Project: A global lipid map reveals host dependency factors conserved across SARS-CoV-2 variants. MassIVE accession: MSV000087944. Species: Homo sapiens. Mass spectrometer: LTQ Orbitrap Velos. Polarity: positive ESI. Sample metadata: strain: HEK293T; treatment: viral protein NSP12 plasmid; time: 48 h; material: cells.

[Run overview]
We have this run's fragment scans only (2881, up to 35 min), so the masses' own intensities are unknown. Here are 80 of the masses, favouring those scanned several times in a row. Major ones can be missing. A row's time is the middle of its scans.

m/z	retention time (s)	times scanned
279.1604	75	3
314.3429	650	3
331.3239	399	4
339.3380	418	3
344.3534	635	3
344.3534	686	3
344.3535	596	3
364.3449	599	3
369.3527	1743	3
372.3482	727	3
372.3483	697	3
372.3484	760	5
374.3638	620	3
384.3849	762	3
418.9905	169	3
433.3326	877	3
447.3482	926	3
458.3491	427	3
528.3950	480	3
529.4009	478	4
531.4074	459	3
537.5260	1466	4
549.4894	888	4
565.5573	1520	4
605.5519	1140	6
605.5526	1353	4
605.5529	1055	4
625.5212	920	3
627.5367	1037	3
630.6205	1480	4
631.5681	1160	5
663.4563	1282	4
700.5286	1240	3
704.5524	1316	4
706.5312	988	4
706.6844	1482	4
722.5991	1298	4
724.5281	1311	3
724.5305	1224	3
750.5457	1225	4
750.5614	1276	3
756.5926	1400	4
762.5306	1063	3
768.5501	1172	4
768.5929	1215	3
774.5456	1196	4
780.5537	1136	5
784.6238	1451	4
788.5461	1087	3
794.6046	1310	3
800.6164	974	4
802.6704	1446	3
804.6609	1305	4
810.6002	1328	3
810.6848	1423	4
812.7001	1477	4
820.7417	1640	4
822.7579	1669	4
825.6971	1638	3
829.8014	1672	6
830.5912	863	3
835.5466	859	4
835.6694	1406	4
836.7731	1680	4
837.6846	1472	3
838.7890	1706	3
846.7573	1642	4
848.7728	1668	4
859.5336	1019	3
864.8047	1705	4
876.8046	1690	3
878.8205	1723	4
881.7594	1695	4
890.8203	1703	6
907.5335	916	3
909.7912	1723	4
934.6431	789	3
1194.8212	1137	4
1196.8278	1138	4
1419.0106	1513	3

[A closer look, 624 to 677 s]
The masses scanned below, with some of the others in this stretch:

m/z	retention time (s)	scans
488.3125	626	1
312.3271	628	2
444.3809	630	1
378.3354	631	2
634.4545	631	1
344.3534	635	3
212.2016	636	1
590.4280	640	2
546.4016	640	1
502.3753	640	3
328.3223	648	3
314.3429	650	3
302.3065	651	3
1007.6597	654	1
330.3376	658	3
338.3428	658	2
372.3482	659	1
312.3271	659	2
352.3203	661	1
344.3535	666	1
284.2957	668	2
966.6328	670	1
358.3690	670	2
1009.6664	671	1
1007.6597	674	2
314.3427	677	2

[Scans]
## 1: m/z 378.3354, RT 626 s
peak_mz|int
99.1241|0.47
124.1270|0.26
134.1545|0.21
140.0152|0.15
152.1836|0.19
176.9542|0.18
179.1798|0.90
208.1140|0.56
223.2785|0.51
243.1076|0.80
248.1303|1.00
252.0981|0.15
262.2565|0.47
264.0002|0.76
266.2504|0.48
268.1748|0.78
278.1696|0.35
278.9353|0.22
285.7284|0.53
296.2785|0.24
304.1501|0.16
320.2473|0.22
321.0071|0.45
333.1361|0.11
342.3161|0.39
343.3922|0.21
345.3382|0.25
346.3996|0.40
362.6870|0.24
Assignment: Tentative composition C22H45NNaO2+. Another ion of the same compound would help confirm this. Much of the strong signal is not assigned to this ion.

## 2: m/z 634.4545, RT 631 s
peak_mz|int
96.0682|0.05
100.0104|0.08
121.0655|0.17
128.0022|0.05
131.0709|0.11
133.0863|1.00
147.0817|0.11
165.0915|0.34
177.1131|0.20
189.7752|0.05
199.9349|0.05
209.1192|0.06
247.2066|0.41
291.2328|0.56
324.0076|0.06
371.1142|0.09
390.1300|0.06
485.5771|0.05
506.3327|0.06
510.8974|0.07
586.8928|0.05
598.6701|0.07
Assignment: [M+NH4]+ of C33H60O10: Nonoxynol-9, CCCCCCCCCc1ccc(OCCOCCOCCOCCOCCOCCOCCOCCOCCO)cc1, or an isomer much like it. Class: Phenol ethers.
Candidates for C33H60O10 [M+NH4]+, with the chance of each: Nonoxynol-9, CCCCCCCCCc1ccc(OCCOCCOCCOCCOCCOCCOCCOCCOCCO)cc1: 32% | CCC(C)CC(C)(CC)c1ccc(OCCOCCOCCOCCOCCOCCOCCOCCOCCO)cc1: 6% | CCC(C)CCC(CC)c1ccc(OCCOCCOCCOCCOCCOCCOCCOCCOCCO)cc1: 5% | CCCCCCC(C)(C)c1ccc(OCCOCCOCCOCCOCCOCCOCCOCCOCCO)cc1: 4% | something else: 53%
Peaks: 121.0655 C8H9O+ | 131.0709 C6H11O3+ | 133.0863 C6H13O3+ | 147.0817 C10H11O+ | 165.0915 C10H13O2+ | 177.1131 C8H17O4+ | 247.2066 C17H27O+ | 291.2328 C19H31O2+ | 506.3327 C25H48NO9+ (C8H16O lost)

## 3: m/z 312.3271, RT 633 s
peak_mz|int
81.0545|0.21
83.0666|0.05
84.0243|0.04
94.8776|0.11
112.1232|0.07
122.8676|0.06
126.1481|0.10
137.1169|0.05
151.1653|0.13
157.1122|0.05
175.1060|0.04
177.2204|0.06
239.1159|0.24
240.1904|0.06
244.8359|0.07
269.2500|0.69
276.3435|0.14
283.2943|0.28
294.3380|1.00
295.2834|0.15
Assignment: Tentative composition C20H42NO+. This scan alone may not settle the call. Much of the strong signal is not assigned to this ion.

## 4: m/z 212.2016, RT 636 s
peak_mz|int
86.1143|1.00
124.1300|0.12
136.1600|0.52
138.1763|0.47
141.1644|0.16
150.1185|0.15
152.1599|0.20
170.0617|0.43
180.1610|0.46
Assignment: Tentative composition C13H26NO+. Much of the strong signal is not assigned to this ion.

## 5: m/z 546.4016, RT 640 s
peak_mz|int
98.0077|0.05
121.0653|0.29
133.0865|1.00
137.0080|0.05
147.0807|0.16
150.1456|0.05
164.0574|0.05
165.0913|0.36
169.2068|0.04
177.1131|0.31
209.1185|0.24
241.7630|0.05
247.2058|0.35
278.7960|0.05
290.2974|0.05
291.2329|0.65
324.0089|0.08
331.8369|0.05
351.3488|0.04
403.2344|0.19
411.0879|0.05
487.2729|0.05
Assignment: [M+NH4]+ of C29H52O8; a weak lead is CCCCCCCCCc1ccc(OCCOCCOCCOCCOCCOCCOCCO)cc1 or something close to it.
Candidates for C29H52O8 [M+NH4]+, with the chance of each: CCCCCCCCCc1ccc(OCCOCCOCCOCCOCCOCCOCCO)cc1: 21% | CCCCCCC(C)(C)c1ccc(OCCOCCOCCOCCOCCOCCOCCO)cc1: 17% | something else: 62%
Peaks: 121.0653 C8H9O+ | 137.0080 C3H5O6+ | 147.0807 C10H11O+ | 165.0913 C10H13O2+ | 209.1185 C12H17O3+ | 247.2058 C17H27O+ | 291.2329 C19H31O2+ | 403.2344 C20H35O8+ (C9H21N lost)

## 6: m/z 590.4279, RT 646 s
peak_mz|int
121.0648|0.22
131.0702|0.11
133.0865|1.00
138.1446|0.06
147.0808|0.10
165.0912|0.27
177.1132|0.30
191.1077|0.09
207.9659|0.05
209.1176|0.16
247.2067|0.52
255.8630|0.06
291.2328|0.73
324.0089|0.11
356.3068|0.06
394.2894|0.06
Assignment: [M+NH4]+ of C31H56O9; a weak lead is CCCCCCCCCc1ccc(OCCOCCOCCOCCOCCOCCOCCOCCO)cc1 or something close to it.
Candidates for C31H56O9 [M+NH4]+, with the chance of each: CCCCCCCCCc1ccc(OCCOCCOCCOCCOCCOCCOCCOCCO)cc1: 34% | CCC(C)CCC(CC)c1ccc(OCCOCCOCCOCCOCCOCCOCCOCCO)cc1: 4% | CCCCCCC(C)(C)c1ccc(OCCOCCOCCOCCOCCOCCOCCOCCO)cc1: 4% | CCCCC(CCCC)c1ccc(OCCOCCOCCOCCOCCOCCOCCOCCO)cc1: 3% | something else: 55%
Peaks: 121.0648 C8H9O+ | 131.0702 C6H11O3+ | 147.0808 C10H11O+ | 165.0912 C10H13O2+ | 191.1077 C12H15O2+ | 209.1176 C12H17O3+ | 247.2067 C17H27O+ | 291.2328 C19H31O2+

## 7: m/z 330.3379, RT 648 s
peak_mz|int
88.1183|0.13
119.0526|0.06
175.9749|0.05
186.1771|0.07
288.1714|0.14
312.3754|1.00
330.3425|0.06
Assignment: Tentative composition C20H44NO2+. Much of the strong signal is not assigned to this ion.

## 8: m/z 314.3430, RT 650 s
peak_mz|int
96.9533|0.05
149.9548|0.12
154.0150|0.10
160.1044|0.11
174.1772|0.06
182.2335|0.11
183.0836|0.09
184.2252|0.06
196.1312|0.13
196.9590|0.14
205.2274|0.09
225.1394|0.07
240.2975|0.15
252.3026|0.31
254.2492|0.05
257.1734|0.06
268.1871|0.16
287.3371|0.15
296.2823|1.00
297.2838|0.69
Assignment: Tentative composition C20H44NO+. This scan alone may not settle the call. Much of the strong signal is not assigned to this ion.

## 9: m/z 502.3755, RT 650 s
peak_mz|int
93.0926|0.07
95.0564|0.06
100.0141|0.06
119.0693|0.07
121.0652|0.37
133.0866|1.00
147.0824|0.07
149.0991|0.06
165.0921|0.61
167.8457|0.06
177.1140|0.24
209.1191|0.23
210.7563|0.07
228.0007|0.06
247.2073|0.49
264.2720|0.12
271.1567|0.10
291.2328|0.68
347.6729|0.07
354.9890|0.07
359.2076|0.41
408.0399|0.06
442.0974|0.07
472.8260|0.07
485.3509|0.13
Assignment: By mass alone: 165.0921 C10H13O2+, 133.0866 C6H13O3+, 121.0652 C8H9O+. Often a marker: 133.0866 (polyethylene glycol unit); isomers are possible.

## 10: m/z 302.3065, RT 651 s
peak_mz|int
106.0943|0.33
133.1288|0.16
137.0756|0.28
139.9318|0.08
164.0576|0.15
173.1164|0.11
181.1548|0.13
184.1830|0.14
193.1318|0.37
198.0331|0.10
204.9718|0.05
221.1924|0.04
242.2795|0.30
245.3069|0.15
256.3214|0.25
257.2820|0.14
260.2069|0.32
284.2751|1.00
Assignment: Tentative composition C18H40NO2+. Much of the strong signal is not assigned to this ion.

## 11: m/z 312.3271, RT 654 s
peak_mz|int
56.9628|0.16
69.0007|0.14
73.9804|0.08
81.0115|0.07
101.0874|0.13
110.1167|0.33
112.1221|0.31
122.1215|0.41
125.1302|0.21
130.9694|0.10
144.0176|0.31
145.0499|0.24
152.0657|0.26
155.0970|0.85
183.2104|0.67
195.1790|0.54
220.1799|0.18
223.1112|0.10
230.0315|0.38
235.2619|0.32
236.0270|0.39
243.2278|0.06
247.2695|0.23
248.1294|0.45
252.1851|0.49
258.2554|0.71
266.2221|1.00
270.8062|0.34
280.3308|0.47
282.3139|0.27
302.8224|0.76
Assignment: Tentative composition C20H42NO+. Much of the strong signal is not assigned to this ion.

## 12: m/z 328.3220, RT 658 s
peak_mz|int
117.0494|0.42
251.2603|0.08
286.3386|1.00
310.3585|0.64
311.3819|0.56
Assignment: Tentative composition C20H42NO2+. Much of the strong signal is not assigned to this ion.

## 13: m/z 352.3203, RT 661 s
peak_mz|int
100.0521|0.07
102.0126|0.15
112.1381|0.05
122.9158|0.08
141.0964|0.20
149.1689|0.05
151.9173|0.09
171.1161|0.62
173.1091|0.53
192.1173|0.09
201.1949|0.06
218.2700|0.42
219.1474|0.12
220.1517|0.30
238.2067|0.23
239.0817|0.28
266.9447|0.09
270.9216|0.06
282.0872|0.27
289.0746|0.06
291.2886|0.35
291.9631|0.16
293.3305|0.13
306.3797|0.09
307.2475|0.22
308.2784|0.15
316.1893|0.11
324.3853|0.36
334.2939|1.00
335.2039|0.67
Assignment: Ion formula C20H43NNaO2+; adduct and structure open. Another ion of the same compound would help confirm this. Much of the strong signal is not assigned to this ion.

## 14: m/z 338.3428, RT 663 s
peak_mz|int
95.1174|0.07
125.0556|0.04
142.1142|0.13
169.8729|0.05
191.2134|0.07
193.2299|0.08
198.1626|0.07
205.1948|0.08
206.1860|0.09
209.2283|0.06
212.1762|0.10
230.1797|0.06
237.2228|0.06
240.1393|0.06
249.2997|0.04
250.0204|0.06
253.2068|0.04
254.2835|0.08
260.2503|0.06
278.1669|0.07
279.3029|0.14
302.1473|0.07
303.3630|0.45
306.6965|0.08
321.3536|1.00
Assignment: Tentative composition C22H44NO+. This scan alone may not settle the call. Much of the strong signal is not assigned to this ion.

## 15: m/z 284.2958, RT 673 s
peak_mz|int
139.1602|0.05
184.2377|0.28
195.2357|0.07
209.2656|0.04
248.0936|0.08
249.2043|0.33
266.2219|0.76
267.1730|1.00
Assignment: Tentative composition C18H38NO+. Much of the strong signal is not assigned to this ion.

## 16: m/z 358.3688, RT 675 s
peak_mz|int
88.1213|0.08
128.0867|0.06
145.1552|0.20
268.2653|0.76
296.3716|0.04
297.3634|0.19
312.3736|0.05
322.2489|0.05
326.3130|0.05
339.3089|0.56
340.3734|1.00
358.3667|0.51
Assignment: Tentative composition C22H48NO2+. This scan alone may not settle the call.

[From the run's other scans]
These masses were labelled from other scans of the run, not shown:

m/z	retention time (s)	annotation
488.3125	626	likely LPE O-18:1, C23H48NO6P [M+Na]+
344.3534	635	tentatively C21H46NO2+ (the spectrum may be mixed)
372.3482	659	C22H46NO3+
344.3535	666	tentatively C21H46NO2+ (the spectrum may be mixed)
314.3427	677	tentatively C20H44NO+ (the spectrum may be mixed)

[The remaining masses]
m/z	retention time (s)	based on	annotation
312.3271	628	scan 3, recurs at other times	tentatively C20H42NO+ (the spectrum may be mixed) (perhaps background, or a peak's tail)
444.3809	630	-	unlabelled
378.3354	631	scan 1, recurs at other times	tentatively C22H45NNaO2+ (the spectrum may be mixed) (perhaps background, or a peak's tail)
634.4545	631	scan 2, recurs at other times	Nonoxynol-9 or an isomer, C33H60O10 [M+NH4]+, usually a lab contaminant (perhaps background, or a peak's tail)
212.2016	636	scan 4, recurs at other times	tentatively C13H26NO+ (the spectrum may be mixed) (perhaps background, or a peak's tail)
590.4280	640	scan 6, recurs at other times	tentatively CCCCCCCCCc1ccc(OCCOCCOCCOCCOCCOCCOCCOCCO)cc1 or an isomer, C31H56O9 [M+NH4]+, usually a lab contaminant (perhaps background, or a peak's tail)
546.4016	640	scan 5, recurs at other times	tentatively CCCCCCCCCc1ccc(OCCOCCOCCOCCOCCOCCOCCO)cc1 or an isomer, C29H52O8 [M+NH4]+, usually a lab contaminant (perhaps background, or a peak's tail)
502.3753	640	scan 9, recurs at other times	unlabelled (perhaps background, or a peak's tail)
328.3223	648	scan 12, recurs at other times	tentatively C20H42NO2+ (the spectrum may be mixed) (perhaps background, or a peak's tail)
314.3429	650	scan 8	tentatively C20H44NO+ (the spectrum may be mixed)
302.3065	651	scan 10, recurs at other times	tentatively C18H40NO2+ (the spectrum may be mixed) (perhaps background, or a peak's tail)
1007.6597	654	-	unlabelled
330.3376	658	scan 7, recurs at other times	tentatively C20H44NO2+ (the spectrum may be mixed) (perhaps background, or a peak's tail)
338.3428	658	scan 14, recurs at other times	tentatively C22H44NO+ (the spectrum may be mixed) (perhaps background, or a peak's tail)
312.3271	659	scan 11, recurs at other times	tentatively C20H42NO+ (the spectrum may be mixed) (perhaps background, or a peak's tail)
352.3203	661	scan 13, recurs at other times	probably C20H43NNaO2+ (the spectrum may be mixed) (perhaps background, or a peak's tail)
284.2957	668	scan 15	tentatively C18H38NO+ (the spectrum may be mixed)
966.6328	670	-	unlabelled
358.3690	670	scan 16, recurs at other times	tentatively C22H48NO2+ (perhaps background, or a peak's tail)
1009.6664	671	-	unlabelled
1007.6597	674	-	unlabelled